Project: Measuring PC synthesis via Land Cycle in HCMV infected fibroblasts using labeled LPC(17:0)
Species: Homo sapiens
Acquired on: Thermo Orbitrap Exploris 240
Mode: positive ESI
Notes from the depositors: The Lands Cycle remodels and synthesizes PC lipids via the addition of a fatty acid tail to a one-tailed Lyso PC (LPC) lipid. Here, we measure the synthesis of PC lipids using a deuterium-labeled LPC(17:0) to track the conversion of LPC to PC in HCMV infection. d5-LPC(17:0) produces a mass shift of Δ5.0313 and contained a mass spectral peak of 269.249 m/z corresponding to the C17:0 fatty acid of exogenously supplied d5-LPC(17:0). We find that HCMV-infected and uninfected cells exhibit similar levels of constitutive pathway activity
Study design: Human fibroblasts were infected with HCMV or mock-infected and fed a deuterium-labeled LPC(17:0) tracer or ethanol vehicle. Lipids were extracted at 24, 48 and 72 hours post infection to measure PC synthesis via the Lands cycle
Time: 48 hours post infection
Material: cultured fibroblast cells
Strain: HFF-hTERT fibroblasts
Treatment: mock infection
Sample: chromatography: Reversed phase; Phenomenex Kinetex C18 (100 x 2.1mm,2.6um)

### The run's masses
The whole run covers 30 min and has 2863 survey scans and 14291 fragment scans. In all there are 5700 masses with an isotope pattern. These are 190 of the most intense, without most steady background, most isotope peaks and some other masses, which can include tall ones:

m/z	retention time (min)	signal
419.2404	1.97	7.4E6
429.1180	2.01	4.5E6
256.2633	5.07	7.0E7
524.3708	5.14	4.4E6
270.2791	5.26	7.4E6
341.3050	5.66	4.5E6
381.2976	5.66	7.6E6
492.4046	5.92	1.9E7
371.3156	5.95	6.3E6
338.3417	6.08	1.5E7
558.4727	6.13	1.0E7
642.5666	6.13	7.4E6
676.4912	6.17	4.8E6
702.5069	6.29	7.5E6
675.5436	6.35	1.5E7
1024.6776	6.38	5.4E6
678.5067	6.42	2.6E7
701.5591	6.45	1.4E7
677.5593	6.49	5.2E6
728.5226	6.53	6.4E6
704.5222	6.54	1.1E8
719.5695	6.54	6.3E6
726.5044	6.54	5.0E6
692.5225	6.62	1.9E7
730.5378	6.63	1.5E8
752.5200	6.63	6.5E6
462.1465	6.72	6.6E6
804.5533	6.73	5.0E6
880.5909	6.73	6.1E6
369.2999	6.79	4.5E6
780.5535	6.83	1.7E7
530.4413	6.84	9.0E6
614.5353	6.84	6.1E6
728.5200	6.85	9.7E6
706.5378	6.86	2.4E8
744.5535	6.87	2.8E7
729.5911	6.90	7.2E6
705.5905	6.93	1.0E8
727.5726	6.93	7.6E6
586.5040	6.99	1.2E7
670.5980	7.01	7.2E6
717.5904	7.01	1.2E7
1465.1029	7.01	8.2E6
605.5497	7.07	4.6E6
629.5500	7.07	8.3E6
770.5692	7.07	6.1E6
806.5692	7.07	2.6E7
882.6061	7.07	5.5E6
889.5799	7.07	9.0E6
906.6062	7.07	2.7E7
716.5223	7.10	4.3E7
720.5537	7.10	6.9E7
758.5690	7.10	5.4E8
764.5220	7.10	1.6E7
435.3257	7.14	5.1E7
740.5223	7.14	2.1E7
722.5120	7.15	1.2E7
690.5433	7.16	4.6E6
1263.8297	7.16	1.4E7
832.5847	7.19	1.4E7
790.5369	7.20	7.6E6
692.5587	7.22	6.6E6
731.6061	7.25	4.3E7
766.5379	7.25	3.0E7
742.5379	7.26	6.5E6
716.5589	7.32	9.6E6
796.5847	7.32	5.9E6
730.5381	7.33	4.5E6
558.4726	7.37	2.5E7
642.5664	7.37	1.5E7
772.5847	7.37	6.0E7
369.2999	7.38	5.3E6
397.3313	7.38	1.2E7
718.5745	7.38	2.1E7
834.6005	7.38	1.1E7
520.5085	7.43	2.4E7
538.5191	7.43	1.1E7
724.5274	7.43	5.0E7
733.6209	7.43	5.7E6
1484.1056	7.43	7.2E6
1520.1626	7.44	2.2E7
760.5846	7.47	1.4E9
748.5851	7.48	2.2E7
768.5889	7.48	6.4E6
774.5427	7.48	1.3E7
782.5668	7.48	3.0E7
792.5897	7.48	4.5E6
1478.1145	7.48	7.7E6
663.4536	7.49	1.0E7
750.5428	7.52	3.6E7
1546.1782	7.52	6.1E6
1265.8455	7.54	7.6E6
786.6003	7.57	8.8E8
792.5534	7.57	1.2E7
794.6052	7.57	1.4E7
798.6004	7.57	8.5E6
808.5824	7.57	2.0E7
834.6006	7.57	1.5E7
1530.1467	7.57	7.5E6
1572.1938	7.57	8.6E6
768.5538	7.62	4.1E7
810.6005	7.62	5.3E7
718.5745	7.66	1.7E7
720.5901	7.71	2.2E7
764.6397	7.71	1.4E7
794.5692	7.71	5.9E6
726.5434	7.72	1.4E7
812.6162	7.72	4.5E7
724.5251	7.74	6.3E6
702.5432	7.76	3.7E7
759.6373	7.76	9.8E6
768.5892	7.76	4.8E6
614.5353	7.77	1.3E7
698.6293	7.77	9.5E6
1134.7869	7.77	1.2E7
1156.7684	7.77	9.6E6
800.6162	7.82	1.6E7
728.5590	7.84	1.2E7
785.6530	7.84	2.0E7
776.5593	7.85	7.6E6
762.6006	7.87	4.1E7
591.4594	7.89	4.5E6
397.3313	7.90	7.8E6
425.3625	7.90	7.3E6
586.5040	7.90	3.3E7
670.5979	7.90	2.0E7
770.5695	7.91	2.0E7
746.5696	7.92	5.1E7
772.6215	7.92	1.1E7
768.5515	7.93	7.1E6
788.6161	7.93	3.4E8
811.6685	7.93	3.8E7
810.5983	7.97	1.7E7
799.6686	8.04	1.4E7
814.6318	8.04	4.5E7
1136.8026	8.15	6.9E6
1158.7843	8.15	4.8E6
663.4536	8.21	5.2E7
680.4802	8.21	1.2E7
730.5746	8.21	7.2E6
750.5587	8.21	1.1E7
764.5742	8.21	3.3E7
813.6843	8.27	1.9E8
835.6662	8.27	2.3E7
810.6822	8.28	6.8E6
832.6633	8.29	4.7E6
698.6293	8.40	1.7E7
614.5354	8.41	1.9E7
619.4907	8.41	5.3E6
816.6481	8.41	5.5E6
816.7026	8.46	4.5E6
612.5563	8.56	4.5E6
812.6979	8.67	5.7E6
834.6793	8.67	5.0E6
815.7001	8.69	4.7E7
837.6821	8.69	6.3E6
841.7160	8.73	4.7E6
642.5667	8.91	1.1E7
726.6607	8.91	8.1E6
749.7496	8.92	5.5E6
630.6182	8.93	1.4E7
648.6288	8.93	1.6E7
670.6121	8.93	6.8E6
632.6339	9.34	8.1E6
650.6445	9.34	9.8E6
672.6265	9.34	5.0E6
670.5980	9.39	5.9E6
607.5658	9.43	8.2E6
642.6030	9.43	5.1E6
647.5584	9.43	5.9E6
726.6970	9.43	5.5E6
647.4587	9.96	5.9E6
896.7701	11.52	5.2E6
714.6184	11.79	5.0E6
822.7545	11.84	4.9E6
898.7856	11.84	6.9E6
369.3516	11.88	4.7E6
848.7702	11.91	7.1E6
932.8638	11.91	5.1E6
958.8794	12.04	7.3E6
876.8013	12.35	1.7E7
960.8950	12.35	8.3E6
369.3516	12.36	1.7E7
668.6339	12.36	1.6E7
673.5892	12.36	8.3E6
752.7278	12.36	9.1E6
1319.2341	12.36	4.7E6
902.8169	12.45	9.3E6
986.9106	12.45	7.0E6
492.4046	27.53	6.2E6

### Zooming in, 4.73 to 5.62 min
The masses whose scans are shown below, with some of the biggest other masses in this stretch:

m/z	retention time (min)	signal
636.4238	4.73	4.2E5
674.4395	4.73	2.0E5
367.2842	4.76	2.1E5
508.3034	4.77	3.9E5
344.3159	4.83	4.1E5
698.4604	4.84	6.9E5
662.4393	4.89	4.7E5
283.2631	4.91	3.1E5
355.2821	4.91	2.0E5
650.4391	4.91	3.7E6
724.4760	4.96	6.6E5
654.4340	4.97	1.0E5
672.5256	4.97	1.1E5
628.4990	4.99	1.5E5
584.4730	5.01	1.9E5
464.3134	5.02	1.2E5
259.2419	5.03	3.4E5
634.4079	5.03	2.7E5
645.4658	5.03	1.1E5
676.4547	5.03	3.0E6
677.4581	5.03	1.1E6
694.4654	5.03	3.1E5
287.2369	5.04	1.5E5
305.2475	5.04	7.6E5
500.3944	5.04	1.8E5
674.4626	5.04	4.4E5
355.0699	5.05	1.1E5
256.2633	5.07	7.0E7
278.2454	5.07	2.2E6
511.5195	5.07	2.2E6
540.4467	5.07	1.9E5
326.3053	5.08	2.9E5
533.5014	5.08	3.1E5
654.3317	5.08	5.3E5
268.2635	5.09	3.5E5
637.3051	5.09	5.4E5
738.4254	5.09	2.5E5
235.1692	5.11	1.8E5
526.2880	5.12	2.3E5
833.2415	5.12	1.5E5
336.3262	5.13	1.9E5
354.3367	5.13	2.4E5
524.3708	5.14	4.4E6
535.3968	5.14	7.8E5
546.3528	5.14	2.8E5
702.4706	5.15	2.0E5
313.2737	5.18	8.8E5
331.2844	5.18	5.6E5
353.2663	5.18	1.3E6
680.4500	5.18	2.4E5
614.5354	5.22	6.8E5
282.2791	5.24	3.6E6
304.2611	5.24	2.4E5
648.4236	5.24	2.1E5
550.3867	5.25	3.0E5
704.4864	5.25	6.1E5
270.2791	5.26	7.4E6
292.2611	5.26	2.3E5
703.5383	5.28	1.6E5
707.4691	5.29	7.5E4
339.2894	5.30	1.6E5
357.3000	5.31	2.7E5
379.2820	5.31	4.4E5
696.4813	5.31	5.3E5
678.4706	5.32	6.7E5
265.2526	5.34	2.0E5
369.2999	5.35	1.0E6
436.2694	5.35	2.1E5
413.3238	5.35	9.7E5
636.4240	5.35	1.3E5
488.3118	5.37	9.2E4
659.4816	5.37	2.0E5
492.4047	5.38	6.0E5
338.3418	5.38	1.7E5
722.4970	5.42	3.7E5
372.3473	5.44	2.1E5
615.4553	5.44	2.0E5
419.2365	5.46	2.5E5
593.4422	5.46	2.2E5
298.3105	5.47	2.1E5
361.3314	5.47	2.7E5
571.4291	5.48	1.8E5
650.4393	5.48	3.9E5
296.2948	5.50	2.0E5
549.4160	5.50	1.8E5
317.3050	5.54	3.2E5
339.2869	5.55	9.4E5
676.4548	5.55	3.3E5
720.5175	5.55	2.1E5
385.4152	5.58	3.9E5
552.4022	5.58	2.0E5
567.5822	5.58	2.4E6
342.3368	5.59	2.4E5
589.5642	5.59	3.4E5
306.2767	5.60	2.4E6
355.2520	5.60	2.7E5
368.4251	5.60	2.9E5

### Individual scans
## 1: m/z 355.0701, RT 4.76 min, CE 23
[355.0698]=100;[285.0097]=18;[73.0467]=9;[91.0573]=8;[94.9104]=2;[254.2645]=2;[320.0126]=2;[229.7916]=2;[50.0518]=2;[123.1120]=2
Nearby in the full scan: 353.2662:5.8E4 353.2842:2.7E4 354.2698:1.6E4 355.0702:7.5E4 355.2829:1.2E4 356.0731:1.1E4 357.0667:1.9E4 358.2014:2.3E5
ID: Likely siloxane background ion. Confidence 0.95.

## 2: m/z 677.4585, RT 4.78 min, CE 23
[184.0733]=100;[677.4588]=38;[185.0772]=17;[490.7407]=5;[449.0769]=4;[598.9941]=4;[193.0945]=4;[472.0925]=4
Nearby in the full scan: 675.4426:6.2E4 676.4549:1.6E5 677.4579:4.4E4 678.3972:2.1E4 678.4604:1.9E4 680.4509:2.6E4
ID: The ion is C35H67NO9P+. Confidence 0.96. Class: Glycerophospholipids. The selected precursor is its M+1 isotope peak.

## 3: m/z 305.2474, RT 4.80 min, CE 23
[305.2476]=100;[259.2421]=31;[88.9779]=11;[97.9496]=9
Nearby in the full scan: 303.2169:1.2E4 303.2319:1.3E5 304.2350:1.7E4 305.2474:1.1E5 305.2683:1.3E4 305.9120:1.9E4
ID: The ion is C20H33O2+. Confidence 0.95.
Ranked candidates for C20H32O2 [M+H]+: CC(C)C1CCC2(C)C(CCC3C4(C)CCCC32OC4=O)C1 (14%); 8-Abietenic acid, CC(C)C1CCC2=C(CCC3C(C)(C(=O)O)CCCC23C)C1 (7%); CCC1(C)CCC2(C)C(CCC3C4(C)CCCC32OC4=O)C1 (6%); not listed (73%)

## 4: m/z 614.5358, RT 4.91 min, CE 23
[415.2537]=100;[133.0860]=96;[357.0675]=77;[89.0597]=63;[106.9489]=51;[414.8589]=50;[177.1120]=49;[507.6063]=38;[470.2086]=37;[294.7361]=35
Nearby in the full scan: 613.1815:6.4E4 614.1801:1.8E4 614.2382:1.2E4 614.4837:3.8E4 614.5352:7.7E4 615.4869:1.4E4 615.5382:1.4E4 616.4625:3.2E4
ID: The ion is C36H72NO6+. This scan alone may not settle the call. Some main peaks are unassigned, so the spectrum may be mixed.

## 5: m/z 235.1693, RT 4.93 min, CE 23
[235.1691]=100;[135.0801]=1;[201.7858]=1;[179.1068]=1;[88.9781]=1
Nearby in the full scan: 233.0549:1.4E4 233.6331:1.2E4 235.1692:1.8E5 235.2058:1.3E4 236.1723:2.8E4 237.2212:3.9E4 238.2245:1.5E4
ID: Peaks explained: 179.1068 C11H15O2+, 135.0801 C9H11O+. The ion is C15H23O2+. Confidence 0.98.

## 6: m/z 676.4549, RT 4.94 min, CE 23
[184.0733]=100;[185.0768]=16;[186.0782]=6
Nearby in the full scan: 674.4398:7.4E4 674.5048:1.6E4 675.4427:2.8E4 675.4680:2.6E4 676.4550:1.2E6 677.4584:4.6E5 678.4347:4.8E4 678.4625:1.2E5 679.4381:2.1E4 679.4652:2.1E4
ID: The ion is C35H67NO9P+. Confidence 0.96. Class: Glycerophospholipids. This scan alone may not settle the call.

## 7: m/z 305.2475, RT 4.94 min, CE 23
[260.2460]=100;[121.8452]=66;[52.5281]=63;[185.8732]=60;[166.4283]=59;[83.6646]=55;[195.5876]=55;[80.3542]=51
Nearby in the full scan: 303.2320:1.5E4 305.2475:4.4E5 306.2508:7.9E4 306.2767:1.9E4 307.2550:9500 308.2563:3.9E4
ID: Tentative composition C20H33O2+. Some main peaks are unassigned, so the spectrum may be mixed.

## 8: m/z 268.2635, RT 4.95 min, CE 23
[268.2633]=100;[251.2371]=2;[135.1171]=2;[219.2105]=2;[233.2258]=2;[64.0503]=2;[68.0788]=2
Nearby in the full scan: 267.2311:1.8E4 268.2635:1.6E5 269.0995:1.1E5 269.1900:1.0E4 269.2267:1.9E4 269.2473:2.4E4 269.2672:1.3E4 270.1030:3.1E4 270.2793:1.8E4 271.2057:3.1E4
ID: Assigned product ions: 251.2371 C17H31O+, 135.1171 C10H15+. Tentative composition C17H34NO+. Confidence 0.86.

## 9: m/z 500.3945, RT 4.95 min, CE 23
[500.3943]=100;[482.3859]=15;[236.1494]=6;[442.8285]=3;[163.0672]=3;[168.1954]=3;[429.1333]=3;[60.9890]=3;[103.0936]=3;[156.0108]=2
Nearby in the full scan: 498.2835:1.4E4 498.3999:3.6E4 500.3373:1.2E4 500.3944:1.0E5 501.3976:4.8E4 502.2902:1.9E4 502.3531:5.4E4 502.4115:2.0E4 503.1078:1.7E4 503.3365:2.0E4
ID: Tentative composition C28H54NO6+.

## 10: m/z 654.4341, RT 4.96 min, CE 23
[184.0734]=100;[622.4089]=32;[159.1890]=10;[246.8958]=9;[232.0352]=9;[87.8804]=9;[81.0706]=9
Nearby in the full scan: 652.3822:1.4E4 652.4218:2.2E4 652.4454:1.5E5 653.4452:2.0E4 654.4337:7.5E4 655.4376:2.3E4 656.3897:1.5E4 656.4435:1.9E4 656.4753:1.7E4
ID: Tentative composition C32H65NO10P+. Another ion of the same compound would help confirm this. Confidence 0.53.

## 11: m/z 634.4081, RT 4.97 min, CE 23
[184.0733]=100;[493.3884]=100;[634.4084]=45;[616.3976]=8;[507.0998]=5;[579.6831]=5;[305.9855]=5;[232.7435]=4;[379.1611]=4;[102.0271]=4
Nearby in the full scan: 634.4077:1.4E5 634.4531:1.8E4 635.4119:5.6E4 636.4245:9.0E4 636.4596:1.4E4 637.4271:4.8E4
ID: Assigned ions: 616.3976 C32H59NO8P+, 493.3884 C30H53O5+, 184.0733 C5H15NO4P+. The ion is C32H61NO9P+. Confidence 0.98. Class: Glycerophospholipids.

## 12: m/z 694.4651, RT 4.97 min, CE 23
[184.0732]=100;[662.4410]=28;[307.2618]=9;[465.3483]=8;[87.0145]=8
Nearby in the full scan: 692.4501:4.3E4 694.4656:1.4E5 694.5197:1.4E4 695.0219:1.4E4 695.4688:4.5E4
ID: A weak lead: PS 29:0, C35H68NO10P, [M+H]+. Confidence 0.54.

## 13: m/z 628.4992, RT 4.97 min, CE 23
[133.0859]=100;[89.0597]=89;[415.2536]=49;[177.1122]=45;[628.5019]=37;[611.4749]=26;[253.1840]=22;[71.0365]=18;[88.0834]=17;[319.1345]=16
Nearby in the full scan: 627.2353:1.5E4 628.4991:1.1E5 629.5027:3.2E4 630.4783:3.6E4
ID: Fragment formulas: 415.2536 C18H39O10+, 177.1122 C8H17O4+, 133.0859 C6H13O3+, 89.0597 C4H9O2+. Tentatively CCCCCCCCCCCCCCOCCOCCOCCOCCOCCOCCOCCOCCOCCO or a related isomer (C32H66O10, [M+NH4]+). Confidence 0.52.
Ranked candidates for C32H66O10 [M+NH4]+: CCCCCCCCCCCCCCOCCOCCOCCOCCOCCOCCOCCOCCOCCO (37%); not listed (63%)

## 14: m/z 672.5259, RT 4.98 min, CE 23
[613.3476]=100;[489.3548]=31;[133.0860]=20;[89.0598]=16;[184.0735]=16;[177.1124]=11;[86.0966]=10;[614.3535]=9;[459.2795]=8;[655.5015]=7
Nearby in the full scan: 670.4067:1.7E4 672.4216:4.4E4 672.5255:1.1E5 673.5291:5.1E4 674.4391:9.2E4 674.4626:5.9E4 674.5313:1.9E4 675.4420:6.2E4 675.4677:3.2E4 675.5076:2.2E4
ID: Assigned product ions: 133.0860 C6H13O3+, 89.0598 C4H9O2+. Likely formula C34H70O11 ([M+NH4]+, ion C34H74NO11+).

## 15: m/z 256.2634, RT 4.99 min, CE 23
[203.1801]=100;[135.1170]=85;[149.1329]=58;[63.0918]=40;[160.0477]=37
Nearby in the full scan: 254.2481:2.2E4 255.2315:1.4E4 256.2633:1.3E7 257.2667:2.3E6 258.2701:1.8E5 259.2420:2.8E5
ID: Tentative composition C16H34NO+. Some main peaks are unassigned, so the spectrum may be mixed.

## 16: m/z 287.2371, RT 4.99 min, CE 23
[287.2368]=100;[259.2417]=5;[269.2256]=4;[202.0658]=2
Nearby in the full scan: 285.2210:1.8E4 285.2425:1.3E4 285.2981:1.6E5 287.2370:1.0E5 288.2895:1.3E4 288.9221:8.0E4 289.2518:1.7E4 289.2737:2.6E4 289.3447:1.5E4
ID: Assigned ions: 269.2256 C20H29+, 259.2417 C19H31+. The ion is C20H31O+. Confidence 0.99.

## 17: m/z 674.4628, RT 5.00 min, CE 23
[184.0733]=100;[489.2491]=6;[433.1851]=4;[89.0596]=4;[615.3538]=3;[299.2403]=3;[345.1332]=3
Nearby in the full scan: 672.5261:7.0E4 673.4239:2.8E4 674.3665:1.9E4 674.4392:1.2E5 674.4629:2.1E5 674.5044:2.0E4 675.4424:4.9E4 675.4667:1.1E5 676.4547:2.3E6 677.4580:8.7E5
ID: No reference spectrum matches. Ranked ion formulas (unconfirmed): C39H64NO8+, score 0.75. Top candidate: [M+H]+ of C39H63NO8. If C39H64NO8+: peaks explained: 489.2491 C27H37O8+, 433.1851 C23H29O8+.

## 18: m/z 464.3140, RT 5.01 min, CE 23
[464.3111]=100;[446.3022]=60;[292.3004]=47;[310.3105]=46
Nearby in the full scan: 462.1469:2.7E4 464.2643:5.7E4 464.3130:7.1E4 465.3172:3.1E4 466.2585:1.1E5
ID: Peaks explained: 446.3022 C23H45NO5P+, 310.3105 C20H40NO+, 292.3004 C20H38N+. [M+H]+ of LPE O-18:2, C23H46NO6P. Confidence 0.95.

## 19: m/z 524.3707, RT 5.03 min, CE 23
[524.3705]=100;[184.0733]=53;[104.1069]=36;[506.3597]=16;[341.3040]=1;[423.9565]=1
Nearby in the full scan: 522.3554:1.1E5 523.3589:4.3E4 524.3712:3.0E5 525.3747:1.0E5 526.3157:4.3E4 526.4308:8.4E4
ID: Fragment formulas: 506.3597 C26H53NO6P+, 184.0733 C5H15NO4P+, 104.1069 C5H14NO+. Lipid: LPC 18:0 (C26H54NO7P, [M+H]+). Branching and the place of the chain on the backbone are not determined.

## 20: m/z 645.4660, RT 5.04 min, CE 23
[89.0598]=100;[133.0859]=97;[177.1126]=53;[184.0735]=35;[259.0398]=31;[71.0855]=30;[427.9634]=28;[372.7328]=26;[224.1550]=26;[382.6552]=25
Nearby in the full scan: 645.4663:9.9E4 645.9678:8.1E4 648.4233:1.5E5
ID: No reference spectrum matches. No formula scored well.

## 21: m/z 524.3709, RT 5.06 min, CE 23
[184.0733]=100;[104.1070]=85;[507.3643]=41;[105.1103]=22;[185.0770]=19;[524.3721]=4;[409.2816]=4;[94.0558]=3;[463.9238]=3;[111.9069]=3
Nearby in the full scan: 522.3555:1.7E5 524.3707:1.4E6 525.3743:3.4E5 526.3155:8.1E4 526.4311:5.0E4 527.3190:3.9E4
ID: Assigned ions: 184.0733 C5H15NO4P+, 104.1070 C5H14NO+. Lipid: LPC 18:0 (C26H54NO7P, [M+H]+).

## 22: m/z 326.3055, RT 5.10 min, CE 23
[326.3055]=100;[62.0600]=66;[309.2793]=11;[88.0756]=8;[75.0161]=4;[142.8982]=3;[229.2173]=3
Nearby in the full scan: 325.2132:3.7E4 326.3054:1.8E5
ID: Assigned product ions: 309.2793 C20H37O2+, 88.0756 C4H10NO+, 62.0600 C2H8NO+. Level 3: NAE 18:1 | C20H39NO2 | [M+H]+.

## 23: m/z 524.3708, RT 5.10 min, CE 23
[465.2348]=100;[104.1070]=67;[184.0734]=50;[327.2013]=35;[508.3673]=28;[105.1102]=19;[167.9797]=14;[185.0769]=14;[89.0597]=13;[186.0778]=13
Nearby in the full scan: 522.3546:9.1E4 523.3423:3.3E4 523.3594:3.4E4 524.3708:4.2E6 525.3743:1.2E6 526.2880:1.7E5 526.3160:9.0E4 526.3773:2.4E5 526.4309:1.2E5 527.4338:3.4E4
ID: Fragment formulas: 184.0734 C5H15NO4P+, 104.1070 C5H14NO+. Fragments are those of a lysophosphatidylcholine. Mass fits LPC 18:0, C26H54NO7P, as [M+H]+.

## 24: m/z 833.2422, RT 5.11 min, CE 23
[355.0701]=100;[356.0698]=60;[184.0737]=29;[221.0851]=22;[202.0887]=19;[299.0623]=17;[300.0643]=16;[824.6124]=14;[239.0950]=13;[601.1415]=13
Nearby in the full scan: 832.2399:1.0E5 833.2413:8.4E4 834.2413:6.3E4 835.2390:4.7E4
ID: Likely siloxane background ion. Confidence 0.95.

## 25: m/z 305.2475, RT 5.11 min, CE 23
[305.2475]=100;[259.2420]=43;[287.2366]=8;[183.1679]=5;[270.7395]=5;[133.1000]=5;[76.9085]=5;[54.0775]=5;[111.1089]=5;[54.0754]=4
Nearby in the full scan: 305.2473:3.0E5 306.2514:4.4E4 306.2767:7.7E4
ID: Assigned ions: 287.2366 C20H31O+, 259.2420 C19H31+. The ion is C20H33O2+. Confidence 0.94.
Ranked candidates for C20H32O2 [M+H]+: 8-Abietenic acid, CC(C)C1CCC2=C(CCC3C(C)(C(=O)O)CCCC23C)C1 (14%); 8(14)-Abietenic acid, CC(C)C1C=C2CCC3C(C)(C(=O)O)CCCC3(C)C2CC1 (6%); not listed (80%)

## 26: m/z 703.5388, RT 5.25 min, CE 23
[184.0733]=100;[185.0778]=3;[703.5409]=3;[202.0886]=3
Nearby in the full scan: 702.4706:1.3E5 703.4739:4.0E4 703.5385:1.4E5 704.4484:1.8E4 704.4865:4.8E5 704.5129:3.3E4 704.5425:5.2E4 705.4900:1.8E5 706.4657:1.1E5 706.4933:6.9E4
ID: A weak lead: SM 33:2;O3, C38H75N2O7P, [M+H]+. Confidence 0.59.

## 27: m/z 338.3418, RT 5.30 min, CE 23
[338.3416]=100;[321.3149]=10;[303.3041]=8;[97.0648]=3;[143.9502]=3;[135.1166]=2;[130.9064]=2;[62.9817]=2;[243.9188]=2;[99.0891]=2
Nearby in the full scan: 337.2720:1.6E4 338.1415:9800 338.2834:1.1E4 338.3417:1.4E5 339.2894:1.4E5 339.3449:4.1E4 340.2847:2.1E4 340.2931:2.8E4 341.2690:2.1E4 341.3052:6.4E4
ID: Fragment formulas: 321.3149 C22H41O+, 303.3041 C22H39+, 97.0648 C6H9O+. The ion is C22H44NO+. Confidence 0.99.

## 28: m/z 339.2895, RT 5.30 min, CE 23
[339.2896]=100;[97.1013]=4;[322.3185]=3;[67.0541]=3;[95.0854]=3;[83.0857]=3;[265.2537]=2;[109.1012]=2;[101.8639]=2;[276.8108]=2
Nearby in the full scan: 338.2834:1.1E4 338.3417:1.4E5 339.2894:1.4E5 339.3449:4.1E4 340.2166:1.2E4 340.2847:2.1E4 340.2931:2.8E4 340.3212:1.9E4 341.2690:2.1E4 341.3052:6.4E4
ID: The ion is C21H39O3+. Confidence 0.98.
Ranked candidates for C21H38O3 [M+H]+: Glycidyl oleate, CCCCCCCCC=CCCCCCCCC(=O)OCC1CO1 (22%); not listed (78%)

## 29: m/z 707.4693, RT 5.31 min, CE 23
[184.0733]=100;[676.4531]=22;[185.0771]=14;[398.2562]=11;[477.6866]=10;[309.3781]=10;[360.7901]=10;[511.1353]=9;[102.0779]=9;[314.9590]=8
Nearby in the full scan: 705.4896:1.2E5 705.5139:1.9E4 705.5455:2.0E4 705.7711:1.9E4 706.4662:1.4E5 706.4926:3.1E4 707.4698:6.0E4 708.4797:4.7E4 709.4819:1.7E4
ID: Likely the lipid PS 30:1 (C36H68NO10P, [M+H]+). The selected precursor is its M+1 isotope peak. Confidence 0.76.

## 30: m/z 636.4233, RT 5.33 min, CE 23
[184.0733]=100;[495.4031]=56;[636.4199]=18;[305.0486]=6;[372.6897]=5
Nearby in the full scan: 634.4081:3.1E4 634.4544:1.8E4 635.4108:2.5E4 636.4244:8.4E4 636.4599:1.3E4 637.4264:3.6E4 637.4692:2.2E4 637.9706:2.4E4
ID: Fragment formulas: 495.4031 C30H55O5+, 184.0733 C5H15NO4P+. Tentative composition C32H63NO9P+. Confidence 0.52. Class: Glycerophospholipids.

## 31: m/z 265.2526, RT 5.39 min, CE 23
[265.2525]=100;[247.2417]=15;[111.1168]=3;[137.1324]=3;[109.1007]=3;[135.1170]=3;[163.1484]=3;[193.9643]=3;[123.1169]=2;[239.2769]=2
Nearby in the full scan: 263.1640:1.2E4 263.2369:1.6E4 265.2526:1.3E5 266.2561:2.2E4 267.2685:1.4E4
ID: The ion is C18H33O+. Confidence 0.99.

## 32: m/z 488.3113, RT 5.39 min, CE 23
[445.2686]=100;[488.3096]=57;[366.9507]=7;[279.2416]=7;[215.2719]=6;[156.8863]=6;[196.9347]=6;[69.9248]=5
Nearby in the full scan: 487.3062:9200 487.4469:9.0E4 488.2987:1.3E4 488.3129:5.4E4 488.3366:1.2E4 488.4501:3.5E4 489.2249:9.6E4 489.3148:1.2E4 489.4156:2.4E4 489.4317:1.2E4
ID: A weak lead: LPE O-18:1, C23H48NO6P, [M+Na]+. Confidence 0.51. The spectrum may be mixed.

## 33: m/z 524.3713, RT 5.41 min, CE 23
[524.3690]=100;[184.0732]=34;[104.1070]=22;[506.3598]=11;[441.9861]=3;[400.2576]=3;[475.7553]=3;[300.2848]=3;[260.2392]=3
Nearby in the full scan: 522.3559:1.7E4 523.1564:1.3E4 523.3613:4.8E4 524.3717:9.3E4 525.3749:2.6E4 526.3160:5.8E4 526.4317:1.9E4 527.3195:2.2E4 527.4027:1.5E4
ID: Assigned product ions: 506.3598 C26H53NO6P+, 184.0732 C5H15NO4P+, 104.1070 C5H14NO+. [M+H]+ of LPC 18:0, C26H54NO7P (rule-based lipid annotation).

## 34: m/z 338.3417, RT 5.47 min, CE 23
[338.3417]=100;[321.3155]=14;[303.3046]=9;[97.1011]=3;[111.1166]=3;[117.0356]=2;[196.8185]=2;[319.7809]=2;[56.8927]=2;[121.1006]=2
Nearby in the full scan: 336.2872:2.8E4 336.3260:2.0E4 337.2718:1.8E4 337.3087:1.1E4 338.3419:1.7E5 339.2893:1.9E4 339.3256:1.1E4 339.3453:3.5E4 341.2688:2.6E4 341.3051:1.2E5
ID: Fragments: 321.3155 C22H41O+, 303.3046 C22H39+, 111.1166 C8H15+, 97.1011 C7H13+. The ion is C22H44NO+. Confidence 1.00.

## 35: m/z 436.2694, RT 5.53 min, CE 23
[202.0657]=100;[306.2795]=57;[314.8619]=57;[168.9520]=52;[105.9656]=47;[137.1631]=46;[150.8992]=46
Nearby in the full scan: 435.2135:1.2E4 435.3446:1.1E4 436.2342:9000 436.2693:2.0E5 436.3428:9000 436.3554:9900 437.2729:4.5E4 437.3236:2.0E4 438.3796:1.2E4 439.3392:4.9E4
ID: Fragment formulas: 306.2795 C20H36NO+, 202.0657 C15H8N+. Tentative composition C24H38NO6+.

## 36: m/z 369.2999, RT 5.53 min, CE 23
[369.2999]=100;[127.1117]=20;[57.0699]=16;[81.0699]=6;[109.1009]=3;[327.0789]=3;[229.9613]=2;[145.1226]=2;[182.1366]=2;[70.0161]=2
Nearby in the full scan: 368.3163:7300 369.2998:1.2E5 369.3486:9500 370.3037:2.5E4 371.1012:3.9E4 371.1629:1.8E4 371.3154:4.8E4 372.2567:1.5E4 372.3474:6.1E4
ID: Peaks explained: 127.1117 C8H15O+, 57.0699 C4H9+. Tentative composition C22H41O4+.

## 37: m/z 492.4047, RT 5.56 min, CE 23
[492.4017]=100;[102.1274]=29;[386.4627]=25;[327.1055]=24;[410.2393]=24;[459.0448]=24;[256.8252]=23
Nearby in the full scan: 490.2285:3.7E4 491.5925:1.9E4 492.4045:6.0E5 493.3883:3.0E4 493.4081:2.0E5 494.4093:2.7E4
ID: Tentative composition C30H54NO4+. This scan alone may not settle the call.

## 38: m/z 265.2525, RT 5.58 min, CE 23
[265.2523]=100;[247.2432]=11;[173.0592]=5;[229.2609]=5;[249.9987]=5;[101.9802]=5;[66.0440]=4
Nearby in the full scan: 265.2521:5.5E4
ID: Tentative composition C18H33O+.

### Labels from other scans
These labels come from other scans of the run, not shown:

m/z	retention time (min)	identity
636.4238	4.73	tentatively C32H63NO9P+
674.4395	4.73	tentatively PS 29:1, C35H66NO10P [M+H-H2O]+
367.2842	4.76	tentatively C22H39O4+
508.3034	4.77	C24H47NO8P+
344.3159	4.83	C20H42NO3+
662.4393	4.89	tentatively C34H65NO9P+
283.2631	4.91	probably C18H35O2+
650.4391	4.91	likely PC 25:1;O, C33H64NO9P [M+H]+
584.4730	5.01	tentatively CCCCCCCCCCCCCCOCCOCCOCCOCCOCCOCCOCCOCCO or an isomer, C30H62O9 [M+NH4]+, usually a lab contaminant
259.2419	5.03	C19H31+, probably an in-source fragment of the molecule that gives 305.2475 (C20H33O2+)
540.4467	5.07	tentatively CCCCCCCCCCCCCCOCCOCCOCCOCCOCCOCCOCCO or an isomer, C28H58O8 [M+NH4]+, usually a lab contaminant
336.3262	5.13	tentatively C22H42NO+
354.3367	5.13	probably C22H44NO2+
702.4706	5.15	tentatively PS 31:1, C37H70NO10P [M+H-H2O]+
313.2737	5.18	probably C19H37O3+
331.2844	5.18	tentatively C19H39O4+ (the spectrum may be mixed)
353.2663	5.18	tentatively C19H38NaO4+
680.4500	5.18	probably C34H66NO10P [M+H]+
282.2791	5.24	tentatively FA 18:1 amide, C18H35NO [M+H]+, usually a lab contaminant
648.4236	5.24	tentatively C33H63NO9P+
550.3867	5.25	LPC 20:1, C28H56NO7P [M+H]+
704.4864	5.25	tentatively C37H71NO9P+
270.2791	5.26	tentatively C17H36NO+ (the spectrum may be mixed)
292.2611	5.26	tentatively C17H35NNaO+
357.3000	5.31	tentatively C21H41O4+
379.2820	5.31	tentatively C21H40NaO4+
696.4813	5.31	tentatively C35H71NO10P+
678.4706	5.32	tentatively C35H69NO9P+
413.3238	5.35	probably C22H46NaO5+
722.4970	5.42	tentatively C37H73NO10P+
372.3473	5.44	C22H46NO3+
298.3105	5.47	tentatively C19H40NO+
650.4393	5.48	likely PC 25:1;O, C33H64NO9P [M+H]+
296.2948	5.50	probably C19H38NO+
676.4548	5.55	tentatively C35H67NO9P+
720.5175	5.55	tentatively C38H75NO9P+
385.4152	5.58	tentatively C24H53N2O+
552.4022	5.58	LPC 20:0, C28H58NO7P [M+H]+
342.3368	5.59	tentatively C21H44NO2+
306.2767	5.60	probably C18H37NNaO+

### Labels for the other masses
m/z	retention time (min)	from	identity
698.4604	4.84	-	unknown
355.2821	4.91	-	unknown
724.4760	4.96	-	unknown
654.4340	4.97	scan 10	tentatively C32H65NO10P+
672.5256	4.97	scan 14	probably C34H70O11 [M+NH4]+
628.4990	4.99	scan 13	tentatively CCCCCCCCCCCCCCOCCOCCOCCOCCOCCOCCOCCOCCOCCO or an isomer, C32H66O10 [M+NH4]+, usually a lab contaminant
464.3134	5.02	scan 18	LPE O-18:2, C23H46NO6P [M+H]+
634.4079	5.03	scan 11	C32H61NO9P+
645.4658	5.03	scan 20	unknown
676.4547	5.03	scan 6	probably C35H67NO9P+
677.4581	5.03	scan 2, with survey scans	probably an isotope peak of 676.4547
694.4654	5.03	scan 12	tentatively PS 29:0, C35H68NO10P [M+H]+
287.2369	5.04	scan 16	C20H31O+
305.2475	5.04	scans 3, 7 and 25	C20H33O2+
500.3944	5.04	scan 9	tentatively C28H54NO6+
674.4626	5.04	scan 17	unknown
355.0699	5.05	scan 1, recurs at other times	probably a siloxane background ion (perhaps background, or a peak's tail)
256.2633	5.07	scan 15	tentatively C16H34NO+ (the spectrum may be mixed)
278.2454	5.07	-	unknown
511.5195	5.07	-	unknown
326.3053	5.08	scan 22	NAE 18:1, C20H39NO2 [M+H]+
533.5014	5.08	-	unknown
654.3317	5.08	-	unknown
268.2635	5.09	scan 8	tentatively C17H34NO+
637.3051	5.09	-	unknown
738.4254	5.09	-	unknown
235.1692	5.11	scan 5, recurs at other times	C15H23O2+ (perhaps background, or a peak's tail)
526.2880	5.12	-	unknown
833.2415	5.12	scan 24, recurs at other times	probably a siloxane background ion (perhaps background, or a peak's tail)
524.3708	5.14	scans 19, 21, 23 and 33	LPC 18:0, C26H54NO7P [M+H]+
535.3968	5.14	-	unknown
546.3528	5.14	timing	probably [M+Na]+ of the molecule that gives 524.3708 (LPC 18:0)
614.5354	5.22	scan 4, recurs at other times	probably C36H72NO6+ (the spectrum may be mixed) (perhaps background, or a peak's tail)
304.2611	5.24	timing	probably [M+Na]+ of the molecule that gives 282.2791 (tentatively FA 18:1 amide), usually a lab contaminant
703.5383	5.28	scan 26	tentatively SM 33:2;O3, C38H75N2O7P [M+H]+
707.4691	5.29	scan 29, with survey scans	probably an isotope peak of 706.4655
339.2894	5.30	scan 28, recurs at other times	C21H39O3+ (perhaps background, or a peak's tail)
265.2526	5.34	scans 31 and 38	C18H33O+
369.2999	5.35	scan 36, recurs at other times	tentatively C22H41O4+ (perhaps background, or a peak's tail)
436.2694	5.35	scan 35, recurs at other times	tentatively C24H38NO6+ (perhaps background, or a peak's tail)
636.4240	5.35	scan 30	tentatively C32H63NO9P+
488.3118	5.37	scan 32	tentatively LPE O-18:1, C23H48NO6P [M+Na]+ (the spectrum may be mixed)
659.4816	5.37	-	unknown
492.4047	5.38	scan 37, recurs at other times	tentatively C30H54NO4+ (perhaps background, or a peak's tail)
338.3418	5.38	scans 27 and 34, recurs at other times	C22H44NO+ (perhaps background, or a peak's tail)
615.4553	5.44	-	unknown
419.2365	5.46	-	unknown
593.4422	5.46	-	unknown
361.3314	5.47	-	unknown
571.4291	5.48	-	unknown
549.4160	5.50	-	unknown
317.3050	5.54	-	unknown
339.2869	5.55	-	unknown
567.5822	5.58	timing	probably [2M+H]+ of the molecule that gives 306.2767 (C18H37NO)
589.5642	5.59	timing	probably [2M+Na]+ of the molecule that gives 306.2767 (C18H37NO)
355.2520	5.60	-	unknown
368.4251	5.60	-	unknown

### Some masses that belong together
- At 5.14 min, 2 masses probably come from one molecule, LPC 18:0 (C26H54NO7P): 524.3708 [M+H]+ and 546.3528 [M+Na]+.
- At 5.24 min, 2 masses probably come from one molecule, tentatively FA 18:1 amide (C18H35NO), usually a lab contaminant: 282.2791 [M+H]+ and 304.2611 [M+Na]+.
- At 5.60 min, 3 masses probably come from one molecule, C18H37NO: 306.2767 [M+Na]+, 567.5822 [2M+H]+ and 589.5642 [2M+Na]+.